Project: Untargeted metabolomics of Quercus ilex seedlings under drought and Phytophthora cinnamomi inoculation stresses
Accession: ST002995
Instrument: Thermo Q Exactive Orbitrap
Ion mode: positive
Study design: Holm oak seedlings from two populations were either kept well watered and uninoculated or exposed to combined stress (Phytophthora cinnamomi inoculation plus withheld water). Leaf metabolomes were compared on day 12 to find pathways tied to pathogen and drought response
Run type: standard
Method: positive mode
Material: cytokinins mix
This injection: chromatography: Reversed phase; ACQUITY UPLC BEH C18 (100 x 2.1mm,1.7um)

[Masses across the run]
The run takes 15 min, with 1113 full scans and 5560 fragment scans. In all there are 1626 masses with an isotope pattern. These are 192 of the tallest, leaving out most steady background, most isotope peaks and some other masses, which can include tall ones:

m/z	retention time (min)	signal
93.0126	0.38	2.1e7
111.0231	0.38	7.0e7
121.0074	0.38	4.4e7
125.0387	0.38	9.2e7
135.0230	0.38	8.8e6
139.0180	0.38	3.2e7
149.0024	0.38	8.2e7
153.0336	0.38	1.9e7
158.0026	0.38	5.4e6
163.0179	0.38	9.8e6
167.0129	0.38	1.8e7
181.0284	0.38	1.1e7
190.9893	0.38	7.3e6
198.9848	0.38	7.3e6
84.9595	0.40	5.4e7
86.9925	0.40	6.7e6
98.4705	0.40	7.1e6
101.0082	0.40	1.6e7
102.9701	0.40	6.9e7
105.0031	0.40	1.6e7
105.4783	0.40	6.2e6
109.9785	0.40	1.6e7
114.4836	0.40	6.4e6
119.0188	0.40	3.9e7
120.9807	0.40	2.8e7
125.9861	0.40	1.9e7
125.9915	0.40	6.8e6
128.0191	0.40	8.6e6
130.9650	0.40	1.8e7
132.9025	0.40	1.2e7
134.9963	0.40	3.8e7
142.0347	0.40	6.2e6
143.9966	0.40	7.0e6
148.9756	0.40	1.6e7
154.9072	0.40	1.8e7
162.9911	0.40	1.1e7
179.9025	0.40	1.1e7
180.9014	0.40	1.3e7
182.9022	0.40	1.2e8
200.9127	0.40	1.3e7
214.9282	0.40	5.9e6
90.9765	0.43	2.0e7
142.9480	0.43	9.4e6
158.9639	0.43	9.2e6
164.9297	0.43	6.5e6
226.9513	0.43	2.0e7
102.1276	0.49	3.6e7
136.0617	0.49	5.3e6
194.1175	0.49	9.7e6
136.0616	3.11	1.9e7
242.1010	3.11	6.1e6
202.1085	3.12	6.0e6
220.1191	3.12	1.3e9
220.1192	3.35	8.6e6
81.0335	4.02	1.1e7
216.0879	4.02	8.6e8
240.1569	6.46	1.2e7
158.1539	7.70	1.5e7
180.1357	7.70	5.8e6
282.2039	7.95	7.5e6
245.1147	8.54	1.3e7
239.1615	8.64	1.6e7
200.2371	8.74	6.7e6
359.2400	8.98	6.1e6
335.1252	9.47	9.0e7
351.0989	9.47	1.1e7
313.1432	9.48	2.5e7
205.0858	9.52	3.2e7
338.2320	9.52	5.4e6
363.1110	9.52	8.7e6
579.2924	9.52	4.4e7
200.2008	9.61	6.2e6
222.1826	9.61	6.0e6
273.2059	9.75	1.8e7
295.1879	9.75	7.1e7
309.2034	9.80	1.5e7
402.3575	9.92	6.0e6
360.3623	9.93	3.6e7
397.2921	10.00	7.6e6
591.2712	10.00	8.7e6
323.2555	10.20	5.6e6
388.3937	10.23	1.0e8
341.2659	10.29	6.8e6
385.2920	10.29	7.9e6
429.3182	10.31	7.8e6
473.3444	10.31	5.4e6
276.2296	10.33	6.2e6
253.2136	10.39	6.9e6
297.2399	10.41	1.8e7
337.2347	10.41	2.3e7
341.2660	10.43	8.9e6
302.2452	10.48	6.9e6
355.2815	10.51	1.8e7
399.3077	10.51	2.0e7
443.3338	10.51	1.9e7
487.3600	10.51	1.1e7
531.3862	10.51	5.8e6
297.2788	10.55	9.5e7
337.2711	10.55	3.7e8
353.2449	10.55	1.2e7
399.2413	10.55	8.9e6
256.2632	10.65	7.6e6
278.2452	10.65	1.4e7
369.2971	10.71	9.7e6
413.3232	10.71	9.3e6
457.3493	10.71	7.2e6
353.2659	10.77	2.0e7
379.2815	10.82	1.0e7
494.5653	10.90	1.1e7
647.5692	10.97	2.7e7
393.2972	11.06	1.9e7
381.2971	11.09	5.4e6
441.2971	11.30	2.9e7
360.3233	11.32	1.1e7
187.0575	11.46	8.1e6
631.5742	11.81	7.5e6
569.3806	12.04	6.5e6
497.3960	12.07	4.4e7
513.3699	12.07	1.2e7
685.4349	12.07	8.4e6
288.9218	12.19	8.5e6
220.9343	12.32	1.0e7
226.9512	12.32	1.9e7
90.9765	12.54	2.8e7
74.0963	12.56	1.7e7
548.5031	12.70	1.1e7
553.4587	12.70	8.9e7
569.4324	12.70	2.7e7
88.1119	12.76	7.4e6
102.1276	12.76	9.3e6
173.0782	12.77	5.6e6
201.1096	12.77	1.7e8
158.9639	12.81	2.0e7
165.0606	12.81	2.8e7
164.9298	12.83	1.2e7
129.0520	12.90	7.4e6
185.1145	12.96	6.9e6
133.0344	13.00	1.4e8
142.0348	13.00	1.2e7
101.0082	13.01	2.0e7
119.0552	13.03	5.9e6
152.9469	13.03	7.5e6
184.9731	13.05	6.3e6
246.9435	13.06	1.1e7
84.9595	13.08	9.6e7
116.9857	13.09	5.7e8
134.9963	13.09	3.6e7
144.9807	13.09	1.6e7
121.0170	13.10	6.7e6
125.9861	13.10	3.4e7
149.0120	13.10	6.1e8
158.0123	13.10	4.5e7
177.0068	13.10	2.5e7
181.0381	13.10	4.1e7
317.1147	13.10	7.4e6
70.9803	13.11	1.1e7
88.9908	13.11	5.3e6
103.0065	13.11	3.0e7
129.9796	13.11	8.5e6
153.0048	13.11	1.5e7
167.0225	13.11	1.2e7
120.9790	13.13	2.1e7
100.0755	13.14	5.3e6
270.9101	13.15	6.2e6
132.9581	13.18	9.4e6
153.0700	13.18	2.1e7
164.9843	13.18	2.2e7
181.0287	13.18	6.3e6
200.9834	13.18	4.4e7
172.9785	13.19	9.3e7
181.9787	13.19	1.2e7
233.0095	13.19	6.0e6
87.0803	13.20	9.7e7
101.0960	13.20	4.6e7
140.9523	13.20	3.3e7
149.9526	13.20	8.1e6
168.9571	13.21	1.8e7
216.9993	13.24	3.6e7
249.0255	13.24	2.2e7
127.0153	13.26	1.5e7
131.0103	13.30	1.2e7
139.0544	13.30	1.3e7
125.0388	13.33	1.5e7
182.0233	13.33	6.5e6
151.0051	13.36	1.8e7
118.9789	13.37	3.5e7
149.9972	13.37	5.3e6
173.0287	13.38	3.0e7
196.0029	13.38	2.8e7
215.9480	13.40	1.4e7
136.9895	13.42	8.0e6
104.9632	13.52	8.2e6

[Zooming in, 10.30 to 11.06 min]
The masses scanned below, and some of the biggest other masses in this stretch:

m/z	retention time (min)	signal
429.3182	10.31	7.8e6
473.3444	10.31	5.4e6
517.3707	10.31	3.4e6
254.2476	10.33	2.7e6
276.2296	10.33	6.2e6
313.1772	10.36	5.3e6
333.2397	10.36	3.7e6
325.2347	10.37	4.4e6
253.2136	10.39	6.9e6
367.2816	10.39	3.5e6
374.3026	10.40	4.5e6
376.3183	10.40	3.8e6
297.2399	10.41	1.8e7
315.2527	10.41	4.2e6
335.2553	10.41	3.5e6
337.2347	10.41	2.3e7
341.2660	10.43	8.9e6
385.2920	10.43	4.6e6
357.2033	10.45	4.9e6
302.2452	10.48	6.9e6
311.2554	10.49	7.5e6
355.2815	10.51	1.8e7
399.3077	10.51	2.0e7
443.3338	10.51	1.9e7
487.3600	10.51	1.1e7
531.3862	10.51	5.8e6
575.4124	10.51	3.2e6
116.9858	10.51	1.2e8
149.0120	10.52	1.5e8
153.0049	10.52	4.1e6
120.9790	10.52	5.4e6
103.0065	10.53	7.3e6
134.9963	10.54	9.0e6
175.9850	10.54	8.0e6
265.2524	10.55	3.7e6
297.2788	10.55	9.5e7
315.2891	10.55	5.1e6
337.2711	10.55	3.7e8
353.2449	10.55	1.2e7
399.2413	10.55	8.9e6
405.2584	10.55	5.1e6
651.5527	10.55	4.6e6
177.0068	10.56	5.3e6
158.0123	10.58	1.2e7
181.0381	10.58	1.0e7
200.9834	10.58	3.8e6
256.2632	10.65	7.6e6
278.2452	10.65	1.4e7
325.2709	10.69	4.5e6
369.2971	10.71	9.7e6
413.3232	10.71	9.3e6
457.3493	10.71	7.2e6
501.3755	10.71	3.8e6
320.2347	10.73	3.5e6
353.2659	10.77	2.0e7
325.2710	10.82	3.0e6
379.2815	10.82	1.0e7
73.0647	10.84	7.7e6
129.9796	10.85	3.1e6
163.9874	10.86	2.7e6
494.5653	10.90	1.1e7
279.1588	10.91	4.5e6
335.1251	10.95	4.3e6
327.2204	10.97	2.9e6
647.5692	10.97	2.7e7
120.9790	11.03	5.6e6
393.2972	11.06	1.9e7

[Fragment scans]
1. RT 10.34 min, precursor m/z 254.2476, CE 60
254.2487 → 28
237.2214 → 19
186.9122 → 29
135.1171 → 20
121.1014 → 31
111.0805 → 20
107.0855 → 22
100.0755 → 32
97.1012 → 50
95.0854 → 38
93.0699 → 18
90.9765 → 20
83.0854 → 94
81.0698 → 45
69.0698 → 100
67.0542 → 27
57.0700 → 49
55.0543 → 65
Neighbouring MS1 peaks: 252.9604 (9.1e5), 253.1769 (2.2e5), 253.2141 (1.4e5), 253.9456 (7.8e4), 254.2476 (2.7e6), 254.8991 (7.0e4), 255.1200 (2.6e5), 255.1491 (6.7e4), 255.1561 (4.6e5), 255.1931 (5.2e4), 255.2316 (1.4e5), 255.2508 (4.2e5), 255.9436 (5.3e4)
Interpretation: The ion is C16H32NO+. (p = 1.00).
Fragment ions:
55.0543: C4H7+ (C12H25NO lost)
57.0700: C4H9+ (C12H23NO lost)
67.0542: C5H7+ (C11H25NO lost)
69.0698: C5H9+ (C11H23NO lost)
81.0698: C6H9+ (C10H23NO lost)
83.0854: C6H11+ (C10H21NO lost)
93.0699: C7H9+
95.0854: C7H11+ (C9H21NO lost)
97.1012: C7H13+ (C9H19NO lost)
100.0755: C5H10NO+ (C11H22 lost)
107.0855: C8H11+
111.0805: C7H11O+ (C9H21N lost)
121.1014: C9H13+
135.1171: C10H15+
237.2214: C16H29O+ (NH3 lost)
254.2487: C16H32NO+ precursor

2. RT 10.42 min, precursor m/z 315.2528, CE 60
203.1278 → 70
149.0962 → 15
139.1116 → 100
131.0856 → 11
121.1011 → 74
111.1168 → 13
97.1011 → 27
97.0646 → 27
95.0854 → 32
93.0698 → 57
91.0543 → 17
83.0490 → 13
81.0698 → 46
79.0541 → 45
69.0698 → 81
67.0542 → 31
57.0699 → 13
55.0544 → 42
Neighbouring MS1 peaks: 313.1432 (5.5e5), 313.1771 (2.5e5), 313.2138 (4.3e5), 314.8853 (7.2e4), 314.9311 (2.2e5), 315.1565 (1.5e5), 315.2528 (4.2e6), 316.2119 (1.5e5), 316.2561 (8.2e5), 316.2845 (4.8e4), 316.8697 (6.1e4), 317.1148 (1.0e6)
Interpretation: Neutral formula C18H34O4 ([M+H]+); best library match Dibutyl sebacate, SMILES CCCCOC(=O)CCCCCCCCC(=O)OCCCC.
Fragment ions:
55.0544: C4H7+
57.0699: C4H9+ (piece *CCCC)
67.0542: C5H7+
69.0698: C5H9+
79.0541: C6H7+
81.0698: C6H9+
83.0490: C5H7O+
91.0543: C7H7+
93.0698: C7H9+
95.0854: C7H11+
97.0646: C6H9O+
97.1011: C7H13+
111.1168: C8H15+
121.1011: C9H13+
131.0856: C10H11+
139.1116: C9H15O+ (C9H20O3 lost)
149.0962: C10H13O+
203.1278: C10H19O4+ (C8H16 lost)

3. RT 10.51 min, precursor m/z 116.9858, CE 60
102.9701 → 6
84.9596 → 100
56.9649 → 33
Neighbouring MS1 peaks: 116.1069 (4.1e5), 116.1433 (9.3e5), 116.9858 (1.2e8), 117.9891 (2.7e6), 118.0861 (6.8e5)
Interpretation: Likely inorganic or metal-containing ion. (p = 0.80)

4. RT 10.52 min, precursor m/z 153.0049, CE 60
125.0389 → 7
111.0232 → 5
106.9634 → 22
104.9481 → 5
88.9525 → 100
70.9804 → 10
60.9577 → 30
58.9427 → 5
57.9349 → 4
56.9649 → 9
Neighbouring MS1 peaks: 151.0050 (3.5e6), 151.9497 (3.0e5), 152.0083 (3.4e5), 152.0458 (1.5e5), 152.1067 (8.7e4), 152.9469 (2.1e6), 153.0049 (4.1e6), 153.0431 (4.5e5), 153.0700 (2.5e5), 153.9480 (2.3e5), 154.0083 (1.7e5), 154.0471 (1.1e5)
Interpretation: Likely inorganic or metal-containing ion. (p = 0.80)

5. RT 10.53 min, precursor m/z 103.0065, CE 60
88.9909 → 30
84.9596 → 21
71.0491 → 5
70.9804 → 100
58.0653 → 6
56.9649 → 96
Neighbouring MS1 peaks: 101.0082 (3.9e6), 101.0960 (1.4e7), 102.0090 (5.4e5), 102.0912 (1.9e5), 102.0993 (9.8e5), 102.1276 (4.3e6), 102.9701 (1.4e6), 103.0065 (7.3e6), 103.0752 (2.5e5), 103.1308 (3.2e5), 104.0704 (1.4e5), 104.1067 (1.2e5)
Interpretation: Reads as calcium adduct ion (CaC2H7O2+). (p = 0.87)

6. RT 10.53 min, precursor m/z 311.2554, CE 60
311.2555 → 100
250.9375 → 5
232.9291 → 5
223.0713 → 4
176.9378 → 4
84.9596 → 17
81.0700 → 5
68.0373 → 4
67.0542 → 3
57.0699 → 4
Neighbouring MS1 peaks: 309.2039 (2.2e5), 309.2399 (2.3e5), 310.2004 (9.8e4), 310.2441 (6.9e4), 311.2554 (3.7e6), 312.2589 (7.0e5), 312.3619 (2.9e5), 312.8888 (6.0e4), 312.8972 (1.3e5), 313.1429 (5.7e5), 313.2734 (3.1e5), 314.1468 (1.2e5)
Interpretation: No confident formula. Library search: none.

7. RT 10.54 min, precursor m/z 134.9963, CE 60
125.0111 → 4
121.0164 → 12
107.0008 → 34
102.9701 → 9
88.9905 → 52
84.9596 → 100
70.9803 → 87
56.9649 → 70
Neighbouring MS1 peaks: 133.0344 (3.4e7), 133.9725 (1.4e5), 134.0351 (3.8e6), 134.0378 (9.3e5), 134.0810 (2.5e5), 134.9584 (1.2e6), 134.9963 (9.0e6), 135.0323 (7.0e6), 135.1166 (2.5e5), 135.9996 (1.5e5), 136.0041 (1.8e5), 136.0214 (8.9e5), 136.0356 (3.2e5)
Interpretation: Reads as calcium adduct ion (CaC2H7O4+). (p = 0.78)

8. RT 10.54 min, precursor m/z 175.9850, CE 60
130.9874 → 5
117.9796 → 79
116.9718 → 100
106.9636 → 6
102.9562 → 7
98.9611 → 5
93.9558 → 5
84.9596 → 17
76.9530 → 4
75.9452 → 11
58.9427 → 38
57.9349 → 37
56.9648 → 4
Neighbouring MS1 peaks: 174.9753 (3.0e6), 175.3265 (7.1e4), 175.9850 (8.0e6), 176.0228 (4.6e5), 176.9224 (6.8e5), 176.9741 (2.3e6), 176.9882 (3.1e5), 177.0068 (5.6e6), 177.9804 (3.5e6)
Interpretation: Likely inorganic or metal-containing ion. (p = 0.80)

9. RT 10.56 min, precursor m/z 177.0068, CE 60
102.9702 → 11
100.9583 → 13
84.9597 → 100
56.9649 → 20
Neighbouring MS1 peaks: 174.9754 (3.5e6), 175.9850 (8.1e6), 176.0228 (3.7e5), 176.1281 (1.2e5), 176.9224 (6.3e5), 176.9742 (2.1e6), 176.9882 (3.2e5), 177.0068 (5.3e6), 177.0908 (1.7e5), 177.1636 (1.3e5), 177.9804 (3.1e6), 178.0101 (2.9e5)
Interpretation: Likely inorganic or metal-containing ion. (p = 0.80)

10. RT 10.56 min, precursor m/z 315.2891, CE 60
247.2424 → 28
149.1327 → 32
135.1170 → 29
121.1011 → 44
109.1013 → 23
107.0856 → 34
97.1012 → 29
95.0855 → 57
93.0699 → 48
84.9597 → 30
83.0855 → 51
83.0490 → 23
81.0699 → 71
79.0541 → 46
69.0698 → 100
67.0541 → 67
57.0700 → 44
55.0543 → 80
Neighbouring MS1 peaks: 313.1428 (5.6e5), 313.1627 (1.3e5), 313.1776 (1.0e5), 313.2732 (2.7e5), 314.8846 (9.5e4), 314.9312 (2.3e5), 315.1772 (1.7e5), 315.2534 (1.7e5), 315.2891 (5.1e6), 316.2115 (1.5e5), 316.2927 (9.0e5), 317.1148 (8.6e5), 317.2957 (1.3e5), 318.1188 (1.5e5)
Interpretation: Ion C19H39O3+, likely [M+H]+ of C19H38O3; structure open. (p = 0.97).
Candidates for C19H38O3 [M+H]+, with the chance of each:
methyl (9R)-9-hydroxyoctadecanoate, CCCCCCCCCC(O)CCCCCCCC(=O)OC, p=0.05
methyl 11-hydroxyoctadecanoate, CCCCCCCC(O)CCCCCCCCCC(=O)OC, p=0.04
methyl 10-hydroxyoctadecanoate, CCCCCCCCC(O)CCCCCCCCC(=O)OC, p=0.04
methyl 8-hydroxyoctadecanoate, CCCCCCCCCCC(O)CCCCCCC(=O)OC, p=0.04
something else, p=0.83
Fragment ions:
55.0543: C4H7+
57.0700: C4H9+
67.0541: C5H7+
69.0698: C5H9+
79.0541: C6H7+
81.0699: C6H9+
83.0490: C5H7O+
83.0855: C6H11+
93.0699: C7H9+
95.0855: C7H11+
97.1012: C7H13+
107.0856: C8H11+
109.1013: C8H13+
121.1011: C9H13+
135.1170: C10H15+
149.1327: C11H17+
247.2424: C18H31+

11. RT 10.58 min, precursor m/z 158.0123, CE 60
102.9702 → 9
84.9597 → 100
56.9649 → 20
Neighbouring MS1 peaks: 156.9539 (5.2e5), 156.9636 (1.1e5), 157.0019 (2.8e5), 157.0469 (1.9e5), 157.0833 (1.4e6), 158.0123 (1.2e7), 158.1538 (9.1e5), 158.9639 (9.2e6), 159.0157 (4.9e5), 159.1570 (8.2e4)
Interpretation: Likely inorganic or metal-containing ion. (p = 0.80)

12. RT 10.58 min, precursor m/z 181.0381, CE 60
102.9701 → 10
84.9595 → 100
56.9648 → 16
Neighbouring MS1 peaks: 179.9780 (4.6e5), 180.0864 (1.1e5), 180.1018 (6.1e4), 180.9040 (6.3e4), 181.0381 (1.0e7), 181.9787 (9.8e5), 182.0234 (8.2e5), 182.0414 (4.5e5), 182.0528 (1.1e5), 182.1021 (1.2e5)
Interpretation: Likely inorganic or metal-containing ion. (p = 0.80)

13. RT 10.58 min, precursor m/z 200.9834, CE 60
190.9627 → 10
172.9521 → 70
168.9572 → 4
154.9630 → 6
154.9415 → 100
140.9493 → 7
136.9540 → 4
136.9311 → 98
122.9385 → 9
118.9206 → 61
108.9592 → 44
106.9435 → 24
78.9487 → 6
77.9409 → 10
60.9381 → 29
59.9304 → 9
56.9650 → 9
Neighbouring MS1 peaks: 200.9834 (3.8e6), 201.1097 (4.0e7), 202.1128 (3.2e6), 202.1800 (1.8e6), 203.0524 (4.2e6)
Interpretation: Likely inorganic or metal-containing ion. (p = 0.80) The spectrum may be mixed.

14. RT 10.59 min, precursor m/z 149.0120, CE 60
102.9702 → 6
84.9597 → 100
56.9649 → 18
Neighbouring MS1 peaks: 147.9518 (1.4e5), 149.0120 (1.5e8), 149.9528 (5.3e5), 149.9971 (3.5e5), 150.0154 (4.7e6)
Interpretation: Reads as calcium adduct ion (CaC3H9O4+). (p = 0.96)

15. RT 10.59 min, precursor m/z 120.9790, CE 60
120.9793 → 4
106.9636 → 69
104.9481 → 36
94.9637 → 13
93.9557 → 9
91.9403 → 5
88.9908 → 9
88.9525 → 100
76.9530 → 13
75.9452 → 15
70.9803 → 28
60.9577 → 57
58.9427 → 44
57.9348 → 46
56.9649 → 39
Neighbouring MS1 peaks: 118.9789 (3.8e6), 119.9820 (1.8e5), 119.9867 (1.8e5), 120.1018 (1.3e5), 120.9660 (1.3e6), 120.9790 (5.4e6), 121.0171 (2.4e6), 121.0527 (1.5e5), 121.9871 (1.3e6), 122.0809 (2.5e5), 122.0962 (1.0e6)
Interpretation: Likely inorganic or metal-containing ion. (p = 0.80)

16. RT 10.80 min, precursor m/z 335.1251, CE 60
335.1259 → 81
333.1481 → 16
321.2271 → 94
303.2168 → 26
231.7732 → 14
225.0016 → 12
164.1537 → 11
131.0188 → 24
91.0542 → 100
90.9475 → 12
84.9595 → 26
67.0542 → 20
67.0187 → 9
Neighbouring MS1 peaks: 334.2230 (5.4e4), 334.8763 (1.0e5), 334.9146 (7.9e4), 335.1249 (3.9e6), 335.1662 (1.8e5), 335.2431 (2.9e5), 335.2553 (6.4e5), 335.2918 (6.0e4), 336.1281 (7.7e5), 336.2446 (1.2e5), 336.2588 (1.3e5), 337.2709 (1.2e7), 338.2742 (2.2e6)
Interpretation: Ion formula probably C19H20NaO4+. A better scan would help confirm this.

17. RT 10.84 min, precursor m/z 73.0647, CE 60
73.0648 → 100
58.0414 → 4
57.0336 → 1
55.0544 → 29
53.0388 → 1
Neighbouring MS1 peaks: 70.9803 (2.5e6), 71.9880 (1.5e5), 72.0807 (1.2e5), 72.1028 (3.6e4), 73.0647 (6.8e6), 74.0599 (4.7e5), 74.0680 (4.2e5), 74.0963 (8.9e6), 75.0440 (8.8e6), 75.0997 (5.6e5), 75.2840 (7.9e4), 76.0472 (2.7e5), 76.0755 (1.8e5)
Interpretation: Ion C4H9O+, likely [M+H]+ of C4H8O; structure open. (p = 0.95).
Candidates for C4H8O [M+H]+, with the chance of each:
Butanone, CCC(C)=O, p=0.29
2-methylpropanal, CC(C)C=O, p=0.11
something else, p=0.60
Fragment ions:
55.0544: C4H7+ (H2O lost)
57.0336: C3H5O+ (CH4 lost)
73.0648: C4H9O+ precursor

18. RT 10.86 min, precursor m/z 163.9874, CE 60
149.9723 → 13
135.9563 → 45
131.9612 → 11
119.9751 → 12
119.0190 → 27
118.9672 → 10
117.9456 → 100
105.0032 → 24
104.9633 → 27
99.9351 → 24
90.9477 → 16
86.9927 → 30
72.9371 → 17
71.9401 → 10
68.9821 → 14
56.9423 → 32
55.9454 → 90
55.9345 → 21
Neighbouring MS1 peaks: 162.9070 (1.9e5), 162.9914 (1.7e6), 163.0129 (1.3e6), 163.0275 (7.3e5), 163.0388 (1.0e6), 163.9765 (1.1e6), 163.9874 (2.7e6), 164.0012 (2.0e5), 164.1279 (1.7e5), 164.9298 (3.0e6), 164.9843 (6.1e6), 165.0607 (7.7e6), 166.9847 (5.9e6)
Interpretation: Likely inorganic or metal-containing ion. (p = 0.80)

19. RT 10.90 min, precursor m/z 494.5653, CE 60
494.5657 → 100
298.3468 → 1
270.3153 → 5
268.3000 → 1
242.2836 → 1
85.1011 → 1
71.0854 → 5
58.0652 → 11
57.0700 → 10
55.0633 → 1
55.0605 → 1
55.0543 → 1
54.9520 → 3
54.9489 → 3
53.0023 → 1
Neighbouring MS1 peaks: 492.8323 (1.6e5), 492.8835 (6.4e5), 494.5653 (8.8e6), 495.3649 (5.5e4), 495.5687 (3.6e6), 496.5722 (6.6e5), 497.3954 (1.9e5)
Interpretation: The ion is C34H72N+. (p = 1.00).
Fragment ions:
55.0543: C4H7+
57.0700: C4H9+
58.0652: C3H8N+
71.0854: C5H11+
85.1011: C6H13+
242.2836: C16H36N+
268.3000: C18H38N+
270.3153: C18H40N+
298.3468: C20H44N+ (C14H28 lost)
494.5657: C34H72N+ precursor

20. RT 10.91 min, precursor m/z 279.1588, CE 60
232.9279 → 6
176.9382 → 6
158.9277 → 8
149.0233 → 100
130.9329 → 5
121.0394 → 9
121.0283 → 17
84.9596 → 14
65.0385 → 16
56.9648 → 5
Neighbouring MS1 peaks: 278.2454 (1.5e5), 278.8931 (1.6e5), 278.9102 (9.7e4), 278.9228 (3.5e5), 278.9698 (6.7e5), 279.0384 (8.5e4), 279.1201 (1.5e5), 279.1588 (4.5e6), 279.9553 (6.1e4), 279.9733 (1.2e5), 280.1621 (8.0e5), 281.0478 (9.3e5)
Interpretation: [M+H]+ of C16H22O4; a weak lead is Dibutyl phthalate, CCCCOC(=O)c1ccccc1C(=O)OCCCC or something close to it. (p = 0.67). Class: Benzene and substituted derivatives.
Fragment ions:
65.0385: C5H5+
121.0283: C7H5O2+ (C9H18O2 lost)
149.0233: C8H5O3+ (C8H18O lost)

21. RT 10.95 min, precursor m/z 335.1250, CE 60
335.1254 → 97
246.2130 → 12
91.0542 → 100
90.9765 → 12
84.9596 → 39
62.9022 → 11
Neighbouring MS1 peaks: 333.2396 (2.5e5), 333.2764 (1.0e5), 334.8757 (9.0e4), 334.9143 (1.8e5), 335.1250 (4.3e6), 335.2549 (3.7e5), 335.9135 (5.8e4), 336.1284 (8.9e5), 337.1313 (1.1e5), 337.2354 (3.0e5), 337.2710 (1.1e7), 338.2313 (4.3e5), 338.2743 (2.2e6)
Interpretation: [M+Na]+ of C19H20O4; probably Benzyl butyl phthalate, CCCCOC(=O)c1ccccc1C(=O)OCc1ccccc1 or a near isomer. A better scan would help confirm this. (p = 0.81).
Fragment ions:
91.0542: C7H7+
335.1254: C19H20NaO4+ precursor

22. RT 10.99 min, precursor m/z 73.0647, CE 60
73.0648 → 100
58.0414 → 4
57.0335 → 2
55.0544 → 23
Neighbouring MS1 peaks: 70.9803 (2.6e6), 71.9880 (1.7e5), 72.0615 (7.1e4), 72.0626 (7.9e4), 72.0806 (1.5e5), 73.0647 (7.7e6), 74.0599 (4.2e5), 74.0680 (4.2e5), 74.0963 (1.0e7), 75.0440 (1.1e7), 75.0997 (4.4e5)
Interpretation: Ion C4H9O+, likely [M+H]+ of C4H8O; structure open. (p = 0.95).
Candidates for C4H8O [M+H]+, with the chance of each:
Butanone, CCC(C)=O, p=0.29
2-methylpropanal, CC(C)C=O, p=0.11
something else, p=0.60
Fragment ions:
55.0544: C4H7+ (H2O lost)
57.0335: C3H5O+ (CH4 lost)
73.0648: C4H9O+ precursor

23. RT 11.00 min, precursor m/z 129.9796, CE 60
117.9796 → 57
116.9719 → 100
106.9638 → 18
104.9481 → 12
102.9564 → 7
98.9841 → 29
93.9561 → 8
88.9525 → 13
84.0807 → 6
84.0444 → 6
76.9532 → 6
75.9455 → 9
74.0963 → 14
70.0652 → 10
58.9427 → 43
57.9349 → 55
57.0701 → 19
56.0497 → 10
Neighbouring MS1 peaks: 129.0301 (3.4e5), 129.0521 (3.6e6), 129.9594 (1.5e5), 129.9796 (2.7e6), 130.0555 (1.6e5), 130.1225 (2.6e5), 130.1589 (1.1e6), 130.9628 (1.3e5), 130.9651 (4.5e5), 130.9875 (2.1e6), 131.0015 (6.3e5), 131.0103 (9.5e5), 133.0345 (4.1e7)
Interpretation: Likely inorganic or metal-containing ion. (p = 0.80)

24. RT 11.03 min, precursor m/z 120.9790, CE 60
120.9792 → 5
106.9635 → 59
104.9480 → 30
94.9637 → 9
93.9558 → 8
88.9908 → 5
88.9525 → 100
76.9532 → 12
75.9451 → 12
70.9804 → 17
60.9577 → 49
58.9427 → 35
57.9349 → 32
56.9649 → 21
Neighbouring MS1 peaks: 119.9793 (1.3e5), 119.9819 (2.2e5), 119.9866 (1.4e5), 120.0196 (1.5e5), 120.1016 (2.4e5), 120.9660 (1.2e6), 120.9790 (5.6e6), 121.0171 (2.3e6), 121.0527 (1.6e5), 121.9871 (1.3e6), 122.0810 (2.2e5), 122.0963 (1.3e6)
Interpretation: Likely inorganic or metal-containing ion. (p = 0.80)

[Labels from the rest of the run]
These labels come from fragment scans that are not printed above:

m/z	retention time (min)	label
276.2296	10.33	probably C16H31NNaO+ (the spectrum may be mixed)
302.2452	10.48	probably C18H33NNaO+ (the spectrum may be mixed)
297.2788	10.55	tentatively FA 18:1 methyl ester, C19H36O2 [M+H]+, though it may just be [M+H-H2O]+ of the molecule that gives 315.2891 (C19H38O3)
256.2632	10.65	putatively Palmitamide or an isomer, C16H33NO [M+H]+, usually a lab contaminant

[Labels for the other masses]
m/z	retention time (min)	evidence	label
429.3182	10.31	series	probably an ethoxylated polymer, one of a series with steps of C2H4O
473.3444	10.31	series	probably an ethoxylated polymer, one of a series with steps of C2H4O
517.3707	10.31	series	probably an ethoxylated polymer, one of a series with steps of C2H4O
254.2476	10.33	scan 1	C16H32NO+
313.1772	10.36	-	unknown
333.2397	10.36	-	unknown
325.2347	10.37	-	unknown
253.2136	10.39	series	probably an ethoxylated polymer, one of a series with steps of C2H4O
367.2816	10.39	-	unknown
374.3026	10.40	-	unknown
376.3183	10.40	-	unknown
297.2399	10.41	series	probably an ethoxylated polymer, one of a series with steps of C2H4O
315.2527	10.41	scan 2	putatively Dibutyl sebacate, C18H34O4 [M+H]+, usually a lab contaminant
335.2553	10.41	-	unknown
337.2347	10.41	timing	probably [M+Na]+ of the molecule that gives 315.2527 (putatively Dibutyl sebacate), usually a lab contaminant
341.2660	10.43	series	probably an ethoxylated polymer, one of a series with steps of C2H4O
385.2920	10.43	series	probably an ethoxylated polymer, one of a series with steps of C2H4O
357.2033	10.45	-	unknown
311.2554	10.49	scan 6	unknown
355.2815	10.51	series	probably an ethoxylated polymer, one of a series with steps of C2H4O
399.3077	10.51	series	probably an ethoxylated polymer, one of a series with steps of C2H4O
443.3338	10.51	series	probably an ethoxylated polymer, one of a series with steps of C2H4O
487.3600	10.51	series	probably an ethoxylated polymer, one of a series with steps of C2H4O
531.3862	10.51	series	probably an ethoxylated polymer, one of a series with steps of C2H4O
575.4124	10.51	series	probably an ethoxylated polymer, one of a series with steps of C2H4O
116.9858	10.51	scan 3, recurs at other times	probably an inorganic or metal-containing ion (perhaps background, or a peak's tail)
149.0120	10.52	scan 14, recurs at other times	probably a calcium adduct ion (perhaps background, or a peak's tail)
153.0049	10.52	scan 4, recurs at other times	probably an inorganic or metal-containing ion (perhaps background, or a peak's tail)
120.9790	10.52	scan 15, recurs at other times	probably an inorganic or metal-containing ion (perhaps background, or a peak's tail)
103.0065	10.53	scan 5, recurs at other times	probably a calcium adduct ion (perhaps background, or a peak's tail)
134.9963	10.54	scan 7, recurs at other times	probably a calcium adduct ion (perhaps background, or a peak's tail)
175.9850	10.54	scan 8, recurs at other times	probably an inorganic or metal-containing ion (perhaps background, or a peak's tail)
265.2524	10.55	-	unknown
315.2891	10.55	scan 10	probably C19H38O3 [M+H]+
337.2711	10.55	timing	probably [M+Na]+ of the molecule that gives 315.2891 (C19H38O3)
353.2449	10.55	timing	probably [M+K]+ of the molecule that gives 315.2891 (C19H38O3)
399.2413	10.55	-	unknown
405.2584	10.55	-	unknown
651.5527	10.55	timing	probably [2M+Na]+ of the molecule that gives 315.2891 (C19H38O3)
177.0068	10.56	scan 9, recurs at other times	probably an inorganic or metal-containing ion (perhaps background, or a peak's tail)
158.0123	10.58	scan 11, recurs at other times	probably an inorganic or metal-containing ion (perhaps background, or a peak's tail)
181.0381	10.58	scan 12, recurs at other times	probably an inorganic or metal-containing ion (perhaps background, or a peak's tail)
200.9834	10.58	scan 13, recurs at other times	probably an inorganic or metal-containing ion (perhaps background, or a peak's tail)
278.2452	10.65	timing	probably [M+Na]+ of the molecule that gives 256.2632 (putatively Palmitamide or an isomer), usually a lab contaminant
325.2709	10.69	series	probably an ethoxylated polymer, one of a series with steps of C2H4O
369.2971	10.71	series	probably an ethoxylated polymer, one of a series with steps of C2H4O
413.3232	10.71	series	probably an ethoxylated polymer, one of a series with steps of C2H4O
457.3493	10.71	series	probably an ethoxylated polymer, one of a series with steps of C2H4O
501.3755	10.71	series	probably an ethoxylated polymer, one of a series with steps of C2H4O
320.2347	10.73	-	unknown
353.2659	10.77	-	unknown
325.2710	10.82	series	probably an ethoxylated polymer, one of a series with steps of C2H4O
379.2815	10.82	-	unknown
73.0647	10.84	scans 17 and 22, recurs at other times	probably C4H8O [M+H]+ (perhaps background, or a peak's tail)
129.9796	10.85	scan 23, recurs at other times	probably an inorganic or metal-containing ion (perhaps background, or a peak's tail)
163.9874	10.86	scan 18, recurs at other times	probably an inorganic or metal-containing ion (perhaps background, or a peak's tail)
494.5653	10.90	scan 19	C34H72N+
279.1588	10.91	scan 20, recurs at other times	tentatively Dibutyl phthalate or an isomer, C16H22O4 [M+H]+, usually a lab contaminant (perhaps background, or a peak's tail)
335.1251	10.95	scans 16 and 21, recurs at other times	likely Benzyl butyl phthalate or an isomer, C19H20O4 [M+Na]+, usually a lab contaminant (perhaps background, or a peak's tail)
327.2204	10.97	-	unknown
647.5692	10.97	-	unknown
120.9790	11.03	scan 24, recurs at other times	probably an inorganic or metal-containing ion (perhaps background, or a peak's tail)
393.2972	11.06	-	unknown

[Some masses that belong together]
- At 10.41 min, 2 masses probably come from one molecule, putatively Dibutyl sebacate (C18H34O4), usually a lab contaminant: 315.2527 [M+H]+ and 337.2347 [M+Na]+.
- At 10.55 min, 4 masses probably come from one molecule, C19H38O3: 315.2891 [M+H]+, 337.2711 [M+Na]+, 353.2449 [M+K]+ and 651.5527 [2M+Na]+.
- At 10.65 min, 2 masses probably come from one molecule, putatively Palmitamide or an isomer (C16H33NO), usually a lab contaminant: 256.2632 [M+H]+ and 278.2452 [M+Na]+.